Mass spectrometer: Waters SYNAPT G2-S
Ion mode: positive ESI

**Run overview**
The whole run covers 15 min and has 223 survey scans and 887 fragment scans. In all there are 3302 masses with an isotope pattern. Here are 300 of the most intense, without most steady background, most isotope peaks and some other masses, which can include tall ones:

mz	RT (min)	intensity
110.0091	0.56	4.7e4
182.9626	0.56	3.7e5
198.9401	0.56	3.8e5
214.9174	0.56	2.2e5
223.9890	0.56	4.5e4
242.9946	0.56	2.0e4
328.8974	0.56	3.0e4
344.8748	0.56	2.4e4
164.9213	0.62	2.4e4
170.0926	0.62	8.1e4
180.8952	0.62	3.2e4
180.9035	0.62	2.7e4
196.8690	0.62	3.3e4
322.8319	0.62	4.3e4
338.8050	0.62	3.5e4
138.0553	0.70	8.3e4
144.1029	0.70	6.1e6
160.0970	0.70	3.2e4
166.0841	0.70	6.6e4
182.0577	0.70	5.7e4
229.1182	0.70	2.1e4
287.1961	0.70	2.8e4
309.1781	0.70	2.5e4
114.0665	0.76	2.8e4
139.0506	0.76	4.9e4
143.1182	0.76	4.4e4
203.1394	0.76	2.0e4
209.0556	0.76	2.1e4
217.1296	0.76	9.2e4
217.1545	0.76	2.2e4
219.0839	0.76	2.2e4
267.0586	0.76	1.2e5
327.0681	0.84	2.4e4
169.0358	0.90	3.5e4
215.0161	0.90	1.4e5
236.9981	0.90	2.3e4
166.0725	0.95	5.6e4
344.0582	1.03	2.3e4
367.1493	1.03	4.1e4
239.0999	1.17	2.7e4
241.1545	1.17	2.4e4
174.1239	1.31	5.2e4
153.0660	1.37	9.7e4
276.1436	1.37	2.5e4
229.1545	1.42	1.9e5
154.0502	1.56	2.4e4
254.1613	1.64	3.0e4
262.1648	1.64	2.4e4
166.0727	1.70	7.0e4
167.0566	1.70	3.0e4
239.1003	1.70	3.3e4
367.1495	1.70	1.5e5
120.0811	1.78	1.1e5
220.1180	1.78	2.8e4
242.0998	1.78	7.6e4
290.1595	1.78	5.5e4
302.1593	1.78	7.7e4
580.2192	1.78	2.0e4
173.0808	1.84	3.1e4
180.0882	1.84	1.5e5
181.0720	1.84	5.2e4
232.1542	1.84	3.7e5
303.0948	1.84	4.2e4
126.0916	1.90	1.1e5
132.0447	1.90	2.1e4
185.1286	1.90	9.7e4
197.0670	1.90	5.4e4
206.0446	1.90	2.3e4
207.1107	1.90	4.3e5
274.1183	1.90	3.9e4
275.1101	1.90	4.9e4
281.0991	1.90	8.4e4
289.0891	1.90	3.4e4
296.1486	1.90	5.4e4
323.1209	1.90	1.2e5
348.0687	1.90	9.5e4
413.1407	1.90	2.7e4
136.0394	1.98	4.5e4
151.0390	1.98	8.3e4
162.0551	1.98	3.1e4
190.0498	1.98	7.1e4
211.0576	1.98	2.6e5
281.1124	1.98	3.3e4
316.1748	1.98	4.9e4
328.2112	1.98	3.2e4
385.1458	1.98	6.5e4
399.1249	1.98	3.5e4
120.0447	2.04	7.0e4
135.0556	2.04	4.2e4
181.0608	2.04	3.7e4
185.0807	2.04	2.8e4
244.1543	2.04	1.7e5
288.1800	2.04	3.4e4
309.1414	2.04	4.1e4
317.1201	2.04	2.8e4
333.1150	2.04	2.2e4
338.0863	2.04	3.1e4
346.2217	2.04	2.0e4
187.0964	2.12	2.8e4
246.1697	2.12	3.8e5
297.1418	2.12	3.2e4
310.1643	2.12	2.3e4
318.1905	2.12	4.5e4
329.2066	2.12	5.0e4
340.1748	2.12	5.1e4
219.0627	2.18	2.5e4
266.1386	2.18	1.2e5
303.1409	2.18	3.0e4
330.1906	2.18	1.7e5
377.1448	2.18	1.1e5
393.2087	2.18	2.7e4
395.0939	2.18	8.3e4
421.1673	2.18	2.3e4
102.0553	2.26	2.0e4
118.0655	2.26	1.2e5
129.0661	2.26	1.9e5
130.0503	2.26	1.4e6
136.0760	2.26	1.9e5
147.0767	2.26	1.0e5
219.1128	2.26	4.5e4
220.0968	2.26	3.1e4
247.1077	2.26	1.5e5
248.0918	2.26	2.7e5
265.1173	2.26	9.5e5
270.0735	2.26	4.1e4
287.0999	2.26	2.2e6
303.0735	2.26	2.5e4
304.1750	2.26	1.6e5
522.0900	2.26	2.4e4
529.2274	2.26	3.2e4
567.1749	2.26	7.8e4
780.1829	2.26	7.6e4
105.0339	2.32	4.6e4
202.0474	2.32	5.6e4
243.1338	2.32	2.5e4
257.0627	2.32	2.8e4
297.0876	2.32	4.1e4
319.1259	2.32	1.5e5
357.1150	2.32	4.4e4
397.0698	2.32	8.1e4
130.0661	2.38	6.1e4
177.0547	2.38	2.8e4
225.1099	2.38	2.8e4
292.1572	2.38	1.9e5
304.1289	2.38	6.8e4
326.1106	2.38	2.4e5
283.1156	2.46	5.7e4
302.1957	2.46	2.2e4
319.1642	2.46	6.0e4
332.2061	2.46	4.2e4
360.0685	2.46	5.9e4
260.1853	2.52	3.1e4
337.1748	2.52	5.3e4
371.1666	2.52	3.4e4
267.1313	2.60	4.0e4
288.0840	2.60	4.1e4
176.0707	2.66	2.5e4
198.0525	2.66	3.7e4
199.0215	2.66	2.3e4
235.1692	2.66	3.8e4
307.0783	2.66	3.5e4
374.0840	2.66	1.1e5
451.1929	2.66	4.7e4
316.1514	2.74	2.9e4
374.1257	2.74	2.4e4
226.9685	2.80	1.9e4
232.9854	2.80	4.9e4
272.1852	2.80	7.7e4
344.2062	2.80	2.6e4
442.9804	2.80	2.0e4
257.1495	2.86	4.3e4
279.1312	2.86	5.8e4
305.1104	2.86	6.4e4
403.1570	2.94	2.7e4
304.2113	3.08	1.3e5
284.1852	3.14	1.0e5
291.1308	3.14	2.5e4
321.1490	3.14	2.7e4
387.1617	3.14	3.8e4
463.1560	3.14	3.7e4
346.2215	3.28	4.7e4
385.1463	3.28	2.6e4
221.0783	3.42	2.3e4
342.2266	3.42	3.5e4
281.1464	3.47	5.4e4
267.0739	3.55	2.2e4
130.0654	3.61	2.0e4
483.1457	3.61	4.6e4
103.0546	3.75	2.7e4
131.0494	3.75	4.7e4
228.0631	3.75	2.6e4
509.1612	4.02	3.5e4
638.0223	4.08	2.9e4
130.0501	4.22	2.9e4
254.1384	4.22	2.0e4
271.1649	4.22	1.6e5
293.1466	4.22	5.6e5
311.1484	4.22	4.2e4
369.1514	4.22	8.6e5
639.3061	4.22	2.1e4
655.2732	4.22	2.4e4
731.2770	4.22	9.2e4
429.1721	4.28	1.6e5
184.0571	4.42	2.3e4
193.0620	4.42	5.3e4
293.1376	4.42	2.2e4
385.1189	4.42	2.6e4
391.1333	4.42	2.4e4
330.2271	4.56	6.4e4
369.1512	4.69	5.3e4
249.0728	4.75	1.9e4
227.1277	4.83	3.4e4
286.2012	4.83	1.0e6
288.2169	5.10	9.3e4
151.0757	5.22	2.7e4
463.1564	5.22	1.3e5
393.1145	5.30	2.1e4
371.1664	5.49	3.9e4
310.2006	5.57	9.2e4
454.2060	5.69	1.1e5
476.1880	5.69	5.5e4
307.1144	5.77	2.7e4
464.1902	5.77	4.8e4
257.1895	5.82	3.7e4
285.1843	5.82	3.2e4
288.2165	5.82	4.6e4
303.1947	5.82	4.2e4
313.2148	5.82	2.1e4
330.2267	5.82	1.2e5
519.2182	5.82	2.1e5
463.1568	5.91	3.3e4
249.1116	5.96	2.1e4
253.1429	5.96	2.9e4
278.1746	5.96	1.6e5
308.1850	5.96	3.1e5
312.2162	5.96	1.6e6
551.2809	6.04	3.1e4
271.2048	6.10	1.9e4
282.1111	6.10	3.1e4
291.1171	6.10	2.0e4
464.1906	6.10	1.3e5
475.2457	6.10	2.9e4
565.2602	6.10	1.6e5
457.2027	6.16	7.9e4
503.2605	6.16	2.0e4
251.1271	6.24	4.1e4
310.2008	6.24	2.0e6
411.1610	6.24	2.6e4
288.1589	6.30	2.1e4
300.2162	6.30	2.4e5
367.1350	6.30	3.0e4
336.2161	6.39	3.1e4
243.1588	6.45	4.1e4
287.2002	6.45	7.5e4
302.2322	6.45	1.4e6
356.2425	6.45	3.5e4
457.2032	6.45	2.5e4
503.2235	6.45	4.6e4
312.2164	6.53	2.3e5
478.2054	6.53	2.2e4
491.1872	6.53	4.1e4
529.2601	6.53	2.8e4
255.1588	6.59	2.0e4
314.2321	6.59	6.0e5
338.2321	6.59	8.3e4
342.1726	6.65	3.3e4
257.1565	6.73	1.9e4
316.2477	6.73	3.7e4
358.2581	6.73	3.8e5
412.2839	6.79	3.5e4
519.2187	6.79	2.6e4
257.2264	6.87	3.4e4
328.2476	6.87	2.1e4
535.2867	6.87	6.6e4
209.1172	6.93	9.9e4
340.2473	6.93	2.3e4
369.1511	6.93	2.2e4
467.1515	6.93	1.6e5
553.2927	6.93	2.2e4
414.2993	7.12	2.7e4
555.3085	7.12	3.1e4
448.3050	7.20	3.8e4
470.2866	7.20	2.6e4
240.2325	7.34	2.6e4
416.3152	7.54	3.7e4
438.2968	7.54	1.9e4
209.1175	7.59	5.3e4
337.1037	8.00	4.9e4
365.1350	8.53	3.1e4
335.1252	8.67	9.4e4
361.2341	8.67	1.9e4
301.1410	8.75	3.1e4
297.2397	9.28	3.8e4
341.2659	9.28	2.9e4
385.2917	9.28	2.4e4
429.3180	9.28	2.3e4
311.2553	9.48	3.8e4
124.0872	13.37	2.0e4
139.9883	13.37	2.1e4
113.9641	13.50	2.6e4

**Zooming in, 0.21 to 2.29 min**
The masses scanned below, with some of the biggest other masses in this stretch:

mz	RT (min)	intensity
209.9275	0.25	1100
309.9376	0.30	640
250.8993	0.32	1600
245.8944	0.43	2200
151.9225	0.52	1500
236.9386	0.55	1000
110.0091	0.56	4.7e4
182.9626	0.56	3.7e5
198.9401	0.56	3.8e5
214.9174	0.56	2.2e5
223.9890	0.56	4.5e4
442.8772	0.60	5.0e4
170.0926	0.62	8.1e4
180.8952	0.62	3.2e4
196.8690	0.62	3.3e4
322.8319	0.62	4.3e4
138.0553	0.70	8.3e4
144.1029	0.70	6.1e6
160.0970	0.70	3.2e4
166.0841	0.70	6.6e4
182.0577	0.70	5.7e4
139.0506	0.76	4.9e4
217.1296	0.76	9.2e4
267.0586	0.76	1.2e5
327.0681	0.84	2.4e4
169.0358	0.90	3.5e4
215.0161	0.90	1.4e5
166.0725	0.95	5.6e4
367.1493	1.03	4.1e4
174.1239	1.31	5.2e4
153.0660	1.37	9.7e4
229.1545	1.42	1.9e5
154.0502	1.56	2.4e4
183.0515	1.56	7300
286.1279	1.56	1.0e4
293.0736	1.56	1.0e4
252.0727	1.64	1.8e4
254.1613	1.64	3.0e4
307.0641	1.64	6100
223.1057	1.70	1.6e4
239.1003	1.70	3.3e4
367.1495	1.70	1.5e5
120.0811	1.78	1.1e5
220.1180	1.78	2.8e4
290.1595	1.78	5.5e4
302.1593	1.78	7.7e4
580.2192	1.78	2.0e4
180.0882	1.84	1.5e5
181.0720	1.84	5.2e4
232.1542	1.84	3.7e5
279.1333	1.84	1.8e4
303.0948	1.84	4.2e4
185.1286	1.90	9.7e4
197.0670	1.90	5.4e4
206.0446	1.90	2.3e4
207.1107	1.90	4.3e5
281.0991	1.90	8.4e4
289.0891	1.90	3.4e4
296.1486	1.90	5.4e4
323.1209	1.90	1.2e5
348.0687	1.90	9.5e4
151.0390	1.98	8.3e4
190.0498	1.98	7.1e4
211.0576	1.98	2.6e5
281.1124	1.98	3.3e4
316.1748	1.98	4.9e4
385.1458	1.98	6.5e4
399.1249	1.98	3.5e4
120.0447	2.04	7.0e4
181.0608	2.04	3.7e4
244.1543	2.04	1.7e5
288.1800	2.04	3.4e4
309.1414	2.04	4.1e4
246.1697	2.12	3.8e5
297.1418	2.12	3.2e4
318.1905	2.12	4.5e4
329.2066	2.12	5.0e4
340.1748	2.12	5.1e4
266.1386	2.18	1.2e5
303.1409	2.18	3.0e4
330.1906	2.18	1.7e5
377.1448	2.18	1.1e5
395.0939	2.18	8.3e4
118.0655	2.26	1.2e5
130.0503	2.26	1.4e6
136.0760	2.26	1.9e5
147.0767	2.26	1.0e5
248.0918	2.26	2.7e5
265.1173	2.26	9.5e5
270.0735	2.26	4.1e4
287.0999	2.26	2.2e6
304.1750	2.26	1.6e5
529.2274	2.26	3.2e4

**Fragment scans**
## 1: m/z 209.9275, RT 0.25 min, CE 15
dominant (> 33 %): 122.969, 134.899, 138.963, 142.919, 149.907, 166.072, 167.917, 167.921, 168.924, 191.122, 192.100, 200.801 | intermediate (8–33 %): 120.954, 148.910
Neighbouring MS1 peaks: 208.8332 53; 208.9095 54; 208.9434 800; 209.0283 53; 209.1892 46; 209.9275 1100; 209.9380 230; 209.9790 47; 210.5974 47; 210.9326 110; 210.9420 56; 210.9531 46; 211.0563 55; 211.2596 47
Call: Reads as inorganic or metal-containing ion. This scan alone may not settle the call.

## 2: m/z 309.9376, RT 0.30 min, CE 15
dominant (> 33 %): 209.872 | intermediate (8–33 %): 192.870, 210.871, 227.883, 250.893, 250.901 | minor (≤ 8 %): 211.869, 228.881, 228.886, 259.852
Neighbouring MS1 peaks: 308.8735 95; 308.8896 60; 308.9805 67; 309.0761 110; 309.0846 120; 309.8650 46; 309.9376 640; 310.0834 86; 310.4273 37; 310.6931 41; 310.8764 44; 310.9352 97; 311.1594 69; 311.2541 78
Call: Reads as inorganic or metal-containing ion.

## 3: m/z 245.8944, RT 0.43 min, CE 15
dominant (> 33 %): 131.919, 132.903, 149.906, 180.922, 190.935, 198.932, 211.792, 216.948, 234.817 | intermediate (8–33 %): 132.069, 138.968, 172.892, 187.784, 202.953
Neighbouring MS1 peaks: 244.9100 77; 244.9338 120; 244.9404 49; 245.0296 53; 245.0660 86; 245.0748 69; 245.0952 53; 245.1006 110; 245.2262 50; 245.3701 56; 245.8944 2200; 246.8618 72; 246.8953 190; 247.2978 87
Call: Reads as inorganic or metal-containing ion. This scan alone may not settle the call.

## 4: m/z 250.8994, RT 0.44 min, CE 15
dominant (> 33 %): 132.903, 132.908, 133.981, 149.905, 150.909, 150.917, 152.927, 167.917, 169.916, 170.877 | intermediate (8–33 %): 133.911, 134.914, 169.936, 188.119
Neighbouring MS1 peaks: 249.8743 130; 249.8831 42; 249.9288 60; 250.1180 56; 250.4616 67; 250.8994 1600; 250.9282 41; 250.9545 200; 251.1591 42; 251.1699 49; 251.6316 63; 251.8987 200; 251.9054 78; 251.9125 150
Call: Reads as inorganic or metal-containing ion. This scan alone may not settle the call.

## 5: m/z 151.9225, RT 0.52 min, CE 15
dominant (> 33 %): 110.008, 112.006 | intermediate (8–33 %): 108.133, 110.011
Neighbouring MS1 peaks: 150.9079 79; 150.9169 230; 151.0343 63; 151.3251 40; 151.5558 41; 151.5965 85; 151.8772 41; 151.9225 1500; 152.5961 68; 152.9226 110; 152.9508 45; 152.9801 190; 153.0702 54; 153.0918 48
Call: Reads as inorganic or metal-containing ion. This scan alone may not settle the call.

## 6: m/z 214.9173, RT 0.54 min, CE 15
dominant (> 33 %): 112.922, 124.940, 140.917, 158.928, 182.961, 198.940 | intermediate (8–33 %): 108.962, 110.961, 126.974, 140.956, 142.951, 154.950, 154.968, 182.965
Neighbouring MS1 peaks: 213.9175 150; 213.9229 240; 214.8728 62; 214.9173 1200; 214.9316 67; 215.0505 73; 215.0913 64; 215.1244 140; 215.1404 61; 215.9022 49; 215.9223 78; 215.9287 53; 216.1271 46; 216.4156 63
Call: Reads as inorganic or metal-containing ion.

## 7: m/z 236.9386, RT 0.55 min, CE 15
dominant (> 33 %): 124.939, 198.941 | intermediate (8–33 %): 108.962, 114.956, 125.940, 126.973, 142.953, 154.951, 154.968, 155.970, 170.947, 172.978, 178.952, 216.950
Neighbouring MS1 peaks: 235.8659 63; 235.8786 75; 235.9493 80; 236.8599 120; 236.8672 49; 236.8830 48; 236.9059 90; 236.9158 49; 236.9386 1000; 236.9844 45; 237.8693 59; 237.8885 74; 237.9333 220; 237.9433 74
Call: Reads as inorganic or metal-containing ion.

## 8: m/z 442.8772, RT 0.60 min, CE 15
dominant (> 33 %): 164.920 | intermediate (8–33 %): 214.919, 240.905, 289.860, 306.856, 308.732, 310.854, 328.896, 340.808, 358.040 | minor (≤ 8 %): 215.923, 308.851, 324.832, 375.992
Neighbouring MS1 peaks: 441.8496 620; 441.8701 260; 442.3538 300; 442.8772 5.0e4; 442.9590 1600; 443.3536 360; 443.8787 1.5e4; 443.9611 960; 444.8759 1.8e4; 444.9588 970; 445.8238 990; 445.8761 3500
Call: Reads as inorganic or metal-containing ion. This scan alone may not settle the call.

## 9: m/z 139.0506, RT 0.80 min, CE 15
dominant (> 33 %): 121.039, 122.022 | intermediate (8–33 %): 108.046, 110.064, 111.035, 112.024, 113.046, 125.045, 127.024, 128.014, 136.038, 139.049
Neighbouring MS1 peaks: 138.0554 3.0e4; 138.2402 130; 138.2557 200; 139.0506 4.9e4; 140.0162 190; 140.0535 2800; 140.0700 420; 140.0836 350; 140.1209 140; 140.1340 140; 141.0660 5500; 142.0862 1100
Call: Ion C6H7N2O2+, likely [M+H]+ of C6H6N2O2; structure open.
Ranked candidates for C6H6N2O2 [M+H]+:
- 6-aminonicotinic acid, Nc1ccc(C(=O)O)cn1: 39%
- 7,7a-dihydro-1H-2,1,3-benzoxadiazol-4-one, O=C1C=CCC2NON=C12: 9%
- 2-aminonicotinic acid, Nc1ncccc1C(=O)O: 6%
- other: 46%
Assigned peaks:
- 139.049: precursor
- 122.022: C6H4NO2+ loss of NH3
- 121.039: C6H5N2O+ loss of H2O

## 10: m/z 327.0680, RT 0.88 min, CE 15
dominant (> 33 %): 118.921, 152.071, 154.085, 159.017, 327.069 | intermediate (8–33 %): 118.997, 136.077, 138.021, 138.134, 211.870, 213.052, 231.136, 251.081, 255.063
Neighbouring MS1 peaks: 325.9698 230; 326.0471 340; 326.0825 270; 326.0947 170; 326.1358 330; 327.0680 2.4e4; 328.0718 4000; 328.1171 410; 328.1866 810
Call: Small ions: 136.077 C8H10NO+. Commonly read as 136.077 (tyrosine immonium), though other structures fit.

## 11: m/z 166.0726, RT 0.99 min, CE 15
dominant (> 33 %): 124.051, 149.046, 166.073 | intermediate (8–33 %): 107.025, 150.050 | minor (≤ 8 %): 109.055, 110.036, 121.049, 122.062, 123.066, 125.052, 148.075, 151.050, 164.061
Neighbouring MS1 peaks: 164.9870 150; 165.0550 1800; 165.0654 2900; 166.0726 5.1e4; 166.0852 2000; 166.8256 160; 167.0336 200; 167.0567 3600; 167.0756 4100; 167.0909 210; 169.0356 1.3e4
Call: Ion C6H8N5O+, likely [M+H]+ of C6H7N5O; structure open. Likely class: Imidazopyrimidines.
Ranked candidates for C6H7N5O [M+H]+:
- 1-Methylguanine, Cn1c(N)nc2nc[nH]c2c1=O: 27%
- 7-MeG, Cn1cnc2nc(N)nc(O)c21: 6%
- 2-amino-9-methanidyl-1,9-dihydropurin-9-ium-6-one, [CH2-][NH+]1C=Nc2c1nc(N)[nH]c2=O: 5%
- other: 62%
Assigned peaks:
- 166.073: precursor
- 149.046: C6H5N4O+ loss of NH3
- 124.051: C5H6N3O+ loss of CH2N2
- 123.066: C5H7N4+ loss of HNCO
- 110.036: C4H4N3O+ loss of C2H4N2
- 107.025: C5H3N2O+ loss of CH5N3

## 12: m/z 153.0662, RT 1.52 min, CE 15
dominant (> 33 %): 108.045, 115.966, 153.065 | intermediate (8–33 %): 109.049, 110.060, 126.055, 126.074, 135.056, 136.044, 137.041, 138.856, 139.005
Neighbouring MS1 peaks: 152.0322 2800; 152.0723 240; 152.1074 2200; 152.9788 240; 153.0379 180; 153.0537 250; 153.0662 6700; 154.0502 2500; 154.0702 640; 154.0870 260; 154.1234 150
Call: Ion C7H9N2O2+, likely [M+H]+ of C7H8N2O2; structure open.
Ranked candidates for C7H8N2O2 [M+H]+:
- N1-Methyl-2-pyridone-5-carboxamide, Cn1cc(C(N)=O)ccc1=O: 15%
- other: 85%
Assigned peaks:
- 153.065: precursor
- 135.056: C7H7N2O+ loss of H2O
- 126.055: C6H8NO2+ loss of HCN
- 110.060: C6H8NO+ loss of HNCO
- 108.045: C6H6NO+ loss of CH3NO

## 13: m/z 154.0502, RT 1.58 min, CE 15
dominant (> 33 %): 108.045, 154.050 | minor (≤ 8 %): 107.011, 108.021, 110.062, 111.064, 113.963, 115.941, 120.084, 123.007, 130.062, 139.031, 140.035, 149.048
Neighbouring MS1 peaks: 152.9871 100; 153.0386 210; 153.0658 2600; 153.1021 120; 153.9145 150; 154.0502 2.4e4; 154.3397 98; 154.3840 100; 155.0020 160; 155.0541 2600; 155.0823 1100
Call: Tentative composition C7H8NO3+. This scan alone may not settle the call.
Ranked candidates for C7H7NO3 [M+H]+:
- 5,6-dihydro-4H-cyclopenta[d][1,3]oxazole-6-carboxylic acid, O=C(O)C1CCc2ncoc21: 4%
- 2-hydroxy-3-(1H-pyrrol-2-yl)prop-2-enoic acid, O=C(O)C(O)=Cc1ccc[nH]1: 4%
- 5-hydroxy-6-methylpyridine-3-carboxylic acid, Cc1ncc(C(=O)O)cc1O: 3%
- other: 89%
Assigned peaks:
- 154.050: precursor
- 140.035: C6H6NO3+ loss of CH2
- 108.045: C6H6NO+ loss of CH2O2

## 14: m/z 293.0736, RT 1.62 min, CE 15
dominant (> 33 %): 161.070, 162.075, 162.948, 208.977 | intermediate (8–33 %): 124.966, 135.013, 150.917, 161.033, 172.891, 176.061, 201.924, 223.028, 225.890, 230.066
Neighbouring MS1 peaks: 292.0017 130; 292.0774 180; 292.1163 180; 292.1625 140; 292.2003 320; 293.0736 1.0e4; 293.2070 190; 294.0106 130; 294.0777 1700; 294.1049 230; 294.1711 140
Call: Mass differences fit C5H8O4 to 161.033.

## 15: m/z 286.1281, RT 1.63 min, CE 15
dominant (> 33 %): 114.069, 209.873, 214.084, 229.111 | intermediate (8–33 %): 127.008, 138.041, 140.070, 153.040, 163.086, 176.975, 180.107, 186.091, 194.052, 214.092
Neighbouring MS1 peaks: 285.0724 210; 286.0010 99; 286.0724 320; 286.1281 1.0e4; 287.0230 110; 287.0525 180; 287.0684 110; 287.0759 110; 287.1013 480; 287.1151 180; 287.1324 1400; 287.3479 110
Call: Tentative composition C13H20NO6+. This scan alone may not settle the call. Much of the strong signal is not assigned to this ion.

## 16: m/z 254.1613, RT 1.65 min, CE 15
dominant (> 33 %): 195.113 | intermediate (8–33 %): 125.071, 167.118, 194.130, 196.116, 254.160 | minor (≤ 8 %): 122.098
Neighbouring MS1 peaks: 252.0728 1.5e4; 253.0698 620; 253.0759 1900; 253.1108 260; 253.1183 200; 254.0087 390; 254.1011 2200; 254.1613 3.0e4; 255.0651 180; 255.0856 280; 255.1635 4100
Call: [M+H]+ of C11H19N5O2; a weak lead is Verpacamide A, NC(N)=NCCCC1NC(=O)C2CCCN2C1=O or something close to it. Likely class: Carboxylic acids and derivatives.
Assigned peaks:
- 254.160: precursor
- 195.113: C10H15N2O2+ loss of CH5N3
- 194.130: C10H16N3O+ loss of CH4N2O
- 167.118: C9H15N2O+ loss of C2H5N3O
- 125.071: C6H9N2O+
- 122.098: C8H12N+

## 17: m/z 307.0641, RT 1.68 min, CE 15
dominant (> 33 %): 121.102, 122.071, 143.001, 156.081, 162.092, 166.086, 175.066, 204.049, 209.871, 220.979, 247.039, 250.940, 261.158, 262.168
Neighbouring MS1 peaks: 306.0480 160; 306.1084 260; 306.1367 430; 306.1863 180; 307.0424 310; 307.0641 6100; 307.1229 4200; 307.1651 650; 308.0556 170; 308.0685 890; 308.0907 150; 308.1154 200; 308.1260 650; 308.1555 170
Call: Small ions: 121.102 C9H13+. The spectrum may be mixed.

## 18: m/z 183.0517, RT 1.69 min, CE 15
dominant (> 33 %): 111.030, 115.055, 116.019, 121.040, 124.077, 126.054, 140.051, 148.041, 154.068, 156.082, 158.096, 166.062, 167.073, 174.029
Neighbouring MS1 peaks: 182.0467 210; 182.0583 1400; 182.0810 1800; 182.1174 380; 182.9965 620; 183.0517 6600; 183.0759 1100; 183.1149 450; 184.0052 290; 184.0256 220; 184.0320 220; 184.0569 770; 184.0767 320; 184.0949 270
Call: Composition C6H7N4O3+; not identified further. This scan alone may not settle the call. Much of the strong signal is not assigned to this ion.

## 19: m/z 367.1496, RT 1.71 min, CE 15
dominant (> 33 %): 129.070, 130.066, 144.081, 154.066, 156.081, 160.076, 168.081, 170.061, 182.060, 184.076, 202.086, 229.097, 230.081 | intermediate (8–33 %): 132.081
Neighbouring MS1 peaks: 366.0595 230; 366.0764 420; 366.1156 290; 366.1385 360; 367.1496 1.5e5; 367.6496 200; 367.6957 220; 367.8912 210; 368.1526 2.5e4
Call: Tentative: 1-beta-D-Glucopyranosyl-L-tryptophan (C17H22N2O7, [M+H]+), NC(Cc1cn(C2OC(CO)C(O)C(O)C2O)c2ccccc12)C(=O)O, or a close isomer. (Nucleoside and nucleotide analogues).
Assigned peaks:
- 230.081: C13H12NO3+
- 229.097: C13H13N2O2+
- 202.086: C12H12NO2+
- 184.076: C12H10NO+
- 182.060: C12H8NO+
- 170.061: C11H8NO+
- 168.081: C12H10N+
- 160.076: C10H10NO+
- 156.081: C11H10N+
- 144.081: C10H10N+
- 132.081: C9H10N+
- 130.066: C9H8N+
- 129.070: C10H9+

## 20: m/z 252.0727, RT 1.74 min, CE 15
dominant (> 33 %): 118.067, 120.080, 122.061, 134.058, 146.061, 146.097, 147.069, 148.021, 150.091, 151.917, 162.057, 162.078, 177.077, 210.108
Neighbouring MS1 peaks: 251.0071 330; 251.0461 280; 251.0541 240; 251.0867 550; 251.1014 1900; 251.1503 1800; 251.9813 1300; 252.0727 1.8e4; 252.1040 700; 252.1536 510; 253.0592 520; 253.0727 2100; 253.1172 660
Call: No annotation.

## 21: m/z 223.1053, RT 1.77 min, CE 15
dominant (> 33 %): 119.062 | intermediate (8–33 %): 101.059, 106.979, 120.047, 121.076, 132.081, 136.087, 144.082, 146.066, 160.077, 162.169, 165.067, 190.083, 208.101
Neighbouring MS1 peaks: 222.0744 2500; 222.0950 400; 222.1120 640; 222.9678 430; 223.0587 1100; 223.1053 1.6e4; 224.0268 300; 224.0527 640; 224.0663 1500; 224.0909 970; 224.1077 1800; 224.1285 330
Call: No annotation.

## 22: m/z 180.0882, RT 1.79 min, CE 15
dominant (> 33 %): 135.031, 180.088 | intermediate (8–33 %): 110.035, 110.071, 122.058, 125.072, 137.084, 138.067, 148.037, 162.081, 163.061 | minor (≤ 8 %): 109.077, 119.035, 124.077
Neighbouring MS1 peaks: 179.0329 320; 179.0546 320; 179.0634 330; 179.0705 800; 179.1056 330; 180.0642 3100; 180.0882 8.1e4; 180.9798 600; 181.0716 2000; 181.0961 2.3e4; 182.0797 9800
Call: Ion C7H10N5O+, likely [M+H]+ of C7H9N5O; structure open.
Ranked candidates for C7H9N5O [M+H]+:
- CN(C)c1nc2nc[nH]c2c(=O)[nH]1: 32%
- 4-(dimethylamino)-1,7-dihydropyrazolo[5,4-d]pyrimidin-6-one, CN(C)c1nc(=O)[nH]c2[nH]ncc12: 7%
- 1,3-Dimethylisoguanine, Cn1c2ncnc-2c(N)n(C)c1=O: 3%
- other: 58%
Assigned peaks:
- 180.088: precursor
- 163.061: C7H7N4O+ loss of NH3
- 138.067: C6H8N3O+ loss of CH2N2
- 135.031: C5H3N4O+ loss of C2H7N
- 125.072: C6H9N2O+ loss of CHN3
- 119.035: C5H3N4+ loss of C2H7NO
- 110.071: C5H8N3+ loss of C2H2N2O
- 110.035: C4H4N3O+ loss of C3H6N2
- 109.077: C6H9N2+ loss of CHN3O

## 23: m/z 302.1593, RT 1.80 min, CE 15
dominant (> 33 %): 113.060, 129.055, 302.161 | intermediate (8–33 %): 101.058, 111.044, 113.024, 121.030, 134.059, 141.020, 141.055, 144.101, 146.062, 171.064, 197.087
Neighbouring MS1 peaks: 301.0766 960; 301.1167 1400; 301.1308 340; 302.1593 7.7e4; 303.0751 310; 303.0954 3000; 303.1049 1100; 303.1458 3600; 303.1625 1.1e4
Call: Tentative composition C14H24NO6+. This scan alone may not settle the call.
Assigned peaks:
- 302.161: precursor
- 144.101: C7H14NO2+
- 141.055: C7H9O3+
- 141.020: C6H5O4+
- 129.055: C6H9O3+
- 113.060: C6H9O2+
- 113.024: C5H5O3+
- 111.044: C6H7O2+

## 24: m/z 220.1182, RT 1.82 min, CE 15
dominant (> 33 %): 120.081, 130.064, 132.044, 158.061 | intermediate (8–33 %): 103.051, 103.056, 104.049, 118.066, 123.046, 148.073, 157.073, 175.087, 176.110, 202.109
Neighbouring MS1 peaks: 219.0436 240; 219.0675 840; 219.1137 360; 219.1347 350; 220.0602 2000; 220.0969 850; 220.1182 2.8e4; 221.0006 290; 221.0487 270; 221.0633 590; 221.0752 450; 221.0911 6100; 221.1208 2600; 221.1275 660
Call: [M+H]+ of C9H17NO5, probably pantothenic acid, CC(C)(CO)C(O)C(=O)NCCC(=O)O. This scan alone may not settle the call.
Ranked candidates for C9H17NO5 [M+H]+:
- pantothenic acid, CC(C)(CO)C(O)C(=O)NCCC(=O)O: 75%
- 3-[(2,4-dihydroxy-4-methylpentanoyl)amino]propanoic acid, CC(C)(O)CC(O)C(=O)NCCC(=O)O: 3%
- other: 22%
Assigned peaks:
- 202.109: C9H16NO4+ loss of H2O
- 132.044: C8H6NO+
- 130.064: C9H8N+
- 120.081: C8H10N+
- 118.066: C8H8N+
- 104.049: C7H6N+

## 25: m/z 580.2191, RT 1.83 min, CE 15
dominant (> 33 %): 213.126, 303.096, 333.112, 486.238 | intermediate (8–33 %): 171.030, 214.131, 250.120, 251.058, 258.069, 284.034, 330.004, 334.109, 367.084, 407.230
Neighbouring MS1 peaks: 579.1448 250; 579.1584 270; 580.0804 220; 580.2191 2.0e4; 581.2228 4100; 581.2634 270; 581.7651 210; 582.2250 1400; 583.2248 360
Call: Tentative composition C22H39NNaO15+. This scan alone may not settle the call.
Ranked candidates for C22H39NO15 [M+Na]+:
- COCC1OC(OC2C(NC(C)=O)C(O)OC(CO)C2OC2OC(C)C(O)C(O)C2O)C(O)C(O)C1OC: 11%
- CCOC1OC(CO)C(OC2OC(C)C(O)C(O)C2O)C(OC2OC(CO)C(O)C(O)C2O)C1NC(C)=O: 10%
- CCOC1OC(CO)C(OC2OC(CO)C(O)C(O)C2O)C(OC2OC(C)C(O)C(O)C2O)C1NC(C)=O: 3%
- other: 76%
Assigned peaks:
- 407.230: C19H35O9+
- 367.084: C11H20NaO12+
- 334.109: C11H21NNaO9+
- 171.030: C7H7O5+

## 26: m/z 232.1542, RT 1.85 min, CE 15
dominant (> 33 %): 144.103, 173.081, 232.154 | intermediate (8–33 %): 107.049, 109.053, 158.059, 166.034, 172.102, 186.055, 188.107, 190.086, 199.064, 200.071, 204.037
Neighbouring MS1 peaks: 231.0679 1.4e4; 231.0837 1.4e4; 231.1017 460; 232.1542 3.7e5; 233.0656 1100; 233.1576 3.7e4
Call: Tentative composition C11H22NO4+.
Assigned peaks:
- 232.154: precursor
- 173.081: C8H13O4+ loss of C3H9N
- 144.103: C7H14NO2+ loss of C4H8O2
- 107.049: C7H7O+

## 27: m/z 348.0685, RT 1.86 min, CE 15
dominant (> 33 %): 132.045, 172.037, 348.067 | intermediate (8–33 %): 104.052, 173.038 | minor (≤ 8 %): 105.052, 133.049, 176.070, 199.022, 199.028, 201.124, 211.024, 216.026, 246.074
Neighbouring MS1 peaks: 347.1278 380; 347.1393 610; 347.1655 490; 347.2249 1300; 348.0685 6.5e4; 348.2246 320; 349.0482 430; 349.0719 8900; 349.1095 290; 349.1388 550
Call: Ion C14H15NNaO8+, likely [M+Na]+ of C14H15NO8; structure open. Likely class: Organooxygen compounds. This scan alone may not settle the call.
Assigned peaks:
- 348.067: precursor
- 246.074: C11H13NNaO4+
- 216.026: C9H7NNaO4+
- 211.024: C9H7O6+
- 199.022: C6H8NaO6+
- 176.070: C10H10NO2+
- 172.037: C8H7NNaO2+
- 132.045: C8H6NO+

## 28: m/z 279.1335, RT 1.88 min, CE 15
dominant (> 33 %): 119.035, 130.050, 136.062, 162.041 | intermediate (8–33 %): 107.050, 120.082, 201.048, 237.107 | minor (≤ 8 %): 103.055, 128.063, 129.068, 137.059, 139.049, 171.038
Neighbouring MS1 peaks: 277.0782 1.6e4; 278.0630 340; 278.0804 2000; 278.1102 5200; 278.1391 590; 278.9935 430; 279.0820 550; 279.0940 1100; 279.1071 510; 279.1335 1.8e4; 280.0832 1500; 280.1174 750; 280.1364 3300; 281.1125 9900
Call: Ion C14H19N2O4+, likely [M+H]+ of C14H18N2O4; structure open. Likely class: Carboxylic acids and derivatives. This scan alone may not settle the call.
Assigned peaks:
- 139.049: C6H7N2O2+
- 137.059: C8H9O2+
- 130.050: C5H8NO3+
- 120.082: C8H10N+
- 119.035: C4H7O4+
- 107.050: C7H7O+
- 103.055: C8H7+

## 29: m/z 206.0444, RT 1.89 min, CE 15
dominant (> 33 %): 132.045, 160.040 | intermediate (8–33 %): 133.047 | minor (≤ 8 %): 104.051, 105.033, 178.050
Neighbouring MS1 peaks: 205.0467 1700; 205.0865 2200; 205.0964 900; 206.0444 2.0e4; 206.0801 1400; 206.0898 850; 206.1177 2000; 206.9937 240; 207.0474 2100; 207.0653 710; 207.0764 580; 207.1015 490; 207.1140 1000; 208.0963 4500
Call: [M+H]+ of C10H7NO4, probably xanthurenic acid, O=C(O)c1cc(O)c2cccc(O)c2n1. Likely class: Quinolines and derivatives.
Ranked candidates for C10H7NO4 [M+H]+:
- xanthurenic acid, O=C(O)c1cc(O)c2cccc(O)c2n1: 71%
- other: 29%
Assigned peaks:
- 178.050: C9H8NO3+ loss of CO
- 160.040: C9H6NO2+ loss of CH2O2
- 132.045: C8H6NO+ loss of C2H2O3
- 104.051: C7H6N+

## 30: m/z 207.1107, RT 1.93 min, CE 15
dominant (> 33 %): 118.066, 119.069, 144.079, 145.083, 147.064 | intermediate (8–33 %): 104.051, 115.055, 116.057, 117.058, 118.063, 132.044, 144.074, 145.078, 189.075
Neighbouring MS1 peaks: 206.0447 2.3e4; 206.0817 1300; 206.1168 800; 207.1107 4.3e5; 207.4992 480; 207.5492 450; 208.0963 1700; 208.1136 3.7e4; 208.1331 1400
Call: No confident match or formula.

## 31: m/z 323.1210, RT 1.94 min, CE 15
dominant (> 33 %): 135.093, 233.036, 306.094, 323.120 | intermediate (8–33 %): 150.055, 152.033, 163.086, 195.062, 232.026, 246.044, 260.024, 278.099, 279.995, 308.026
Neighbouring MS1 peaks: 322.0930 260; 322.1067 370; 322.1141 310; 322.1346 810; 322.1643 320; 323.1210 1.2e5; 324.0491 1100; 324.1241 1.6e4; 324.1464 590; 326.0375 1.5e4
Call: Mass differences fit NH3 to 306.094, CH3NO to 278.099.

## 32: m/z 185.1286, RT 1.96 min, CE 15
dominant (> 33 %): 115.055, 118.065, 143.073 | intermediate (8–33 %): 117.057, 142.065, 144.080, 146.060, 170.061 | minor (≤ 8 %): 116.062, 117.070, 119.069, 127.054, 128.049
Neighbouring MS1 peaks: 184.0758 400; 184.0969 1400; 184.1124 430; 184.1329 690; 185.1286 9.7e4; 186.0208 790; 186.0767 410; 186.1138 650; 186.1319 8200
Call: Tentative composition C9H17N2O2+. Much of the strong signal is not assigned to this ion.

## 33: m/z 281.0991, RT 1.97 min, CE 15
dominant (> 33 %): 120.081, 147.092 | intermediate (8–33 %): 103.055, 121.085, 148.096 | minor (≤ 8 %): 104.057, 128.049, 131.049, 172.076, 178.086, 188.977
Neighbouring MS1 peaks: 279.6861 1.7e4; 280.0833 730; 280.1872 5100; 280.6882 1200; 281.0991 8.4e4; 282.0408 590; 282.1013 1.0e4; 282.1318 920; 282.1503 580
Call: Ion C10H13N6O4+, likely [M+H]+ of C10H12N6O4; structure open. This scan alone may not settle the call.
Ranked candidates for C10H12N6O4 [M+H]+:
- 3-hydroxy-2-(7H-purin-6-ylcarbamoylamino)butanoic acid, CC(O)C(NC(=O)Nc1ncnc2nc[nH]c12)C(=O)O: 15%
- other: 85%

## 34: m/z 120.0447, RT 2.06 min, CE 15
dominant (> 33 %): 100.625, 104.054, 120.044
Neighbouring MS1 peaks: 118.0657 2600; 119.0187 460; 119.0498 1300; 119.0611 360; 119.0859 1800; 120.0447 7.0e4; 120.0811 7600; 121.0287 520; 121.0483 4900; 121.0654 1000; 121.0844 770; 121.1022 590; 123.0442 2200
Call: Tentative composition C7H6NO+. Possibly formed in the source.

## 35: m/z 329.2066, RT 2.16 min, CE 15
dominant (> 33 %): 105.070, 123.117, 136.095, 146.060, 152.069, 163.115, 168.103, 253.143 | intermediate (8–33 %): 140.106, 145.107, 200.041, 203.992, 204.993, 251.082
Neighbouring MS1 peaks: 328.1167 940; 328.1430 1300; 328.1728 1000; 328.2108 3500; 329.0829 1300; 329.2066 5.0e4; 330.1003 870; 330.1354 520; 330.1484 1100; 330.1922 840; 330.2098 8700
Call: Tentative composition C16H29N2O5+. This scan alone may not settle the call.

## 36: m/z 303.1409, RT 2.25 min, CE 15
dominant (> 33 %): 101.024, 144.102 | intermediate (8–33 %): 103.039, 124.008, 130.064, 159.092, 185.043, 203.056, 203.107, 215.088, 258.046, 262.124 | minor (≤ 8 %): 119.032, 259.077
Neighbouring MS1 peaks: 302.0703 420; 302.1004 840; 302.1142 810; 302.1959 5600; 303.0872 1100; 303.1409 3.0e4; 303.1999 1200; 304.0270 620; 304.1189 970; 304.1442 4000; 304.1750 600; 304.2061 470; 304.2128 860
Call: Small ions: 103.039 C4H7O3+, 101.024 C4H5O3+.

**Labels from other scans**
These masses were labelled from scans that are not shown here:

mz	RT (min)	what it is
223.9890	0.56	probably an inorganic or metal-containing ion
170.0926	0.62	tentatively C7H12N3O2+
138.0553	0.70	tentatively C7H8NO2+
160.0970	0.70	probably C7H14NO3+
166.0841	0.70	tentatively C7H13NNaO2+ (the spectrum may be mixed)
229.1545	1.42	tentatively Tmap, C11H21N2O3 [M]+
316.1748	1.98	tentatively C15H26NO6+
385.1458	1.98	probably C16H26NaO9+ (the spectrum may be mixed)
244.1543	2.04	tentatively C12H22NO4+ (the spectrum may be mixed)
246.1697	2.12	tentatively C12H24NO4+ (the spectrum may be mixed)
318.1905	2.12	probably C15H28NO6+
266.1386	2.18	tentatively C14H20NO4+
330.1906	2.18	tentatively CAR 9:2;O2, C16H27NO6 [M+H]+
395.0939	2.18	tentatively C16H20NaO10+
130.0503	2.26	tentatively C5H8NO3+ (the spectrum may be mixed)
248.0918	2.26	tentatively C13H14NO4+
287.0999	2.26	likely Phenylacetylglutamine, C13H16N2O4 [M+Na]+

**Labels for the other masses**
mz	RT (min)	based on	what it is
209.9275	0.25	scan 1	probably an inorganic or metal-containing ion
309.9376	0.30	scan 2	probably an inorganic or metal-containing ion
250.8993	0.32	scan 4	probably an inorganic or metal-containing ion
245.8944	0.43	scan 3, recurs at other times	probably an inorganic or metal-containing ion (perhaps background, or a peak's tail)
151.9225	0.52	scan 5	probably an inorganic or metal-containing ion
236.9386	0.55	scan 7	probably an inorganic or metal-containing ion
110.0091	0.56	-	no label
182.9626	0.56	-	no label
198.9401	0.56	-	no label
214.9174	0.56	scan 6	probably an inorganic or metal-containing ion
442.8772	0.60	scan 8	probably an inorganic or metal-containing ion
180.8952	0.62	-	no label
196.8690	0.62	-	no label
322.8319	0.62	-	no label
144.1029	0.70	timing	probably [M+H]+ of the molecule that gives 166.0841 (tentatively C7H13NO2)
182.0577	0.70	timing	probably [M+K]+ of the molecule that gives 166.0841 (tentatively C7H13NO2)
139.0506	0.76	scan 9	probably C6H6N2O2 [M+H]+
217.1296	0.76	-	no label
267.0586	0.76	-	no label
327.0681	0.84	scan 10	no label
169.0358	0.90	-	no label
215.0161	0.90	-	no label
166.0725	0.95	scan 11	probably C6H7N5O [M+H]+
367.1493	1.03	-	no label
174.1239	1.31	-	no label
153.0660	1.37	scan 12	probably C7H8N2O2 [M+H]+
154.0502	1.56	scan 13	tentatively C7H8NO3+
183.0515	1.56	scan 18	probably C6H7N4O3+ (the spectrum may be mixed)
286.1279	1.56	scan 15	tentatively C13H20NO6+ (the spectrum may be mixed)
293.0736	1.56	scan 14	no label
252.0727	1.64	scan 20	no label
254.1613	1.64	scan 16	tentatively Verpacamide A or an isomer, C11H19N5O2 [M+H]+
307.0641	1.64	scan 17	no label
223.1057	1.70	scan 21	no label
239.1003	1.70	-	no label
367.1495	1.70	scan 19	tentatively 1-beta-D-Glucopyranosyl-L-tryptophan or an isomer, C17H22N2O7 [M+H]+
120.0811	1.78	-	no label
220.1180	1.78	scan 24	likely pantothenic acid, C9H17NO5 [M+H]+
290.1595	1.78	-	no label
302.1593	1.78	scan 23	tentatively C14H24NO6+
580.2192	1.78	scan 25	tentatively C22H39NNaO15+
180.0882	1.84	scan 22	probably C7H9N5O [M+H]+
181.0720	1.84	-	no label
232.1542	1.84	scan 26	tentatively C11H22NO4+
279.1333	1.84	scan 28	probably C14H18N2O4 [M+H]+
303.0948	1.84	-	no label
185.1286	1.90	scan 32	tentatively C9H17N2O2+ (the spectrum may be mixed)
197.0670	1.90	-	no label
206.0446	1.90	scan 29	likely xanthurenic acid, C10H7NO4 [M+H]+
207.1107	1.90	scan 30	no label
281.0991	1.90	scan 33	probably C10H12N6O4 [M+H]+
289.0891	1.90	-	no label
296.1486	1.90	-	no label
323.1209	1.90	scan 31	no label
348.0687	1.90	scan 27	probably C14H15NO8 [M+Na]+
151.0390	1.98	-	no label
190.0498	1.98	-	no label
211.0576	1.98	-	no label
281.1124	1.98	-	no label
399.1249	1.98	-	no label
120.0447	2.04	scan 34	tentatively C7H6NO+
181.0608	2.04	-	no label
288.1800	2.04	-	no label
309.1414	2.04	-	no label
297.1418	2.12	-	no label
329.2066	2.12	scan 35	tentatively C16H29N2O5+
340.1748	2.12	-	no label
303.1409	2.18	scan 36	no label
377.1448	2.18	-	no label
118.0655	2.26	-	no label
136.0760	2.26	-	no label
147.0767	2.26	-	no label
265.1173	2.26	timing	probably [M+H]+ of the molecule that gives 287.0999 (likely Phenylacetylglutamine)
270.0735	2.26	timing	probably [M+Na]+ of the molecule that gives 248.0918 (tentatively C13H13NO4)
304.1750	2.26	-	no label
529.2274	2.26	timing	probably [2M+H]+ of the molecule that gives 287.0999 (likely Phenylacetylglutamine)

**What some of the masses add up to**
- At 0.70 min, 3 masses probably come from one molecule, C7H13NO2: 166.0841 [M+Na]+, 144.1029 [M+H]+ and 182.0577 [M+K]+.
- At 2.26 min, 3 masses probably come from one molecule, likely Phenylacetylglutamine (C13H16N2O4): 287.0999 [M+Na]+, 265.1173 [M+H]+ and 529.2274 [2M+H]+.
- At 2.26 min, 2 masses probably come from one molecule, C13H13NO4: 248.0918 [M+H]+ and 270.0735 [M+Na]+.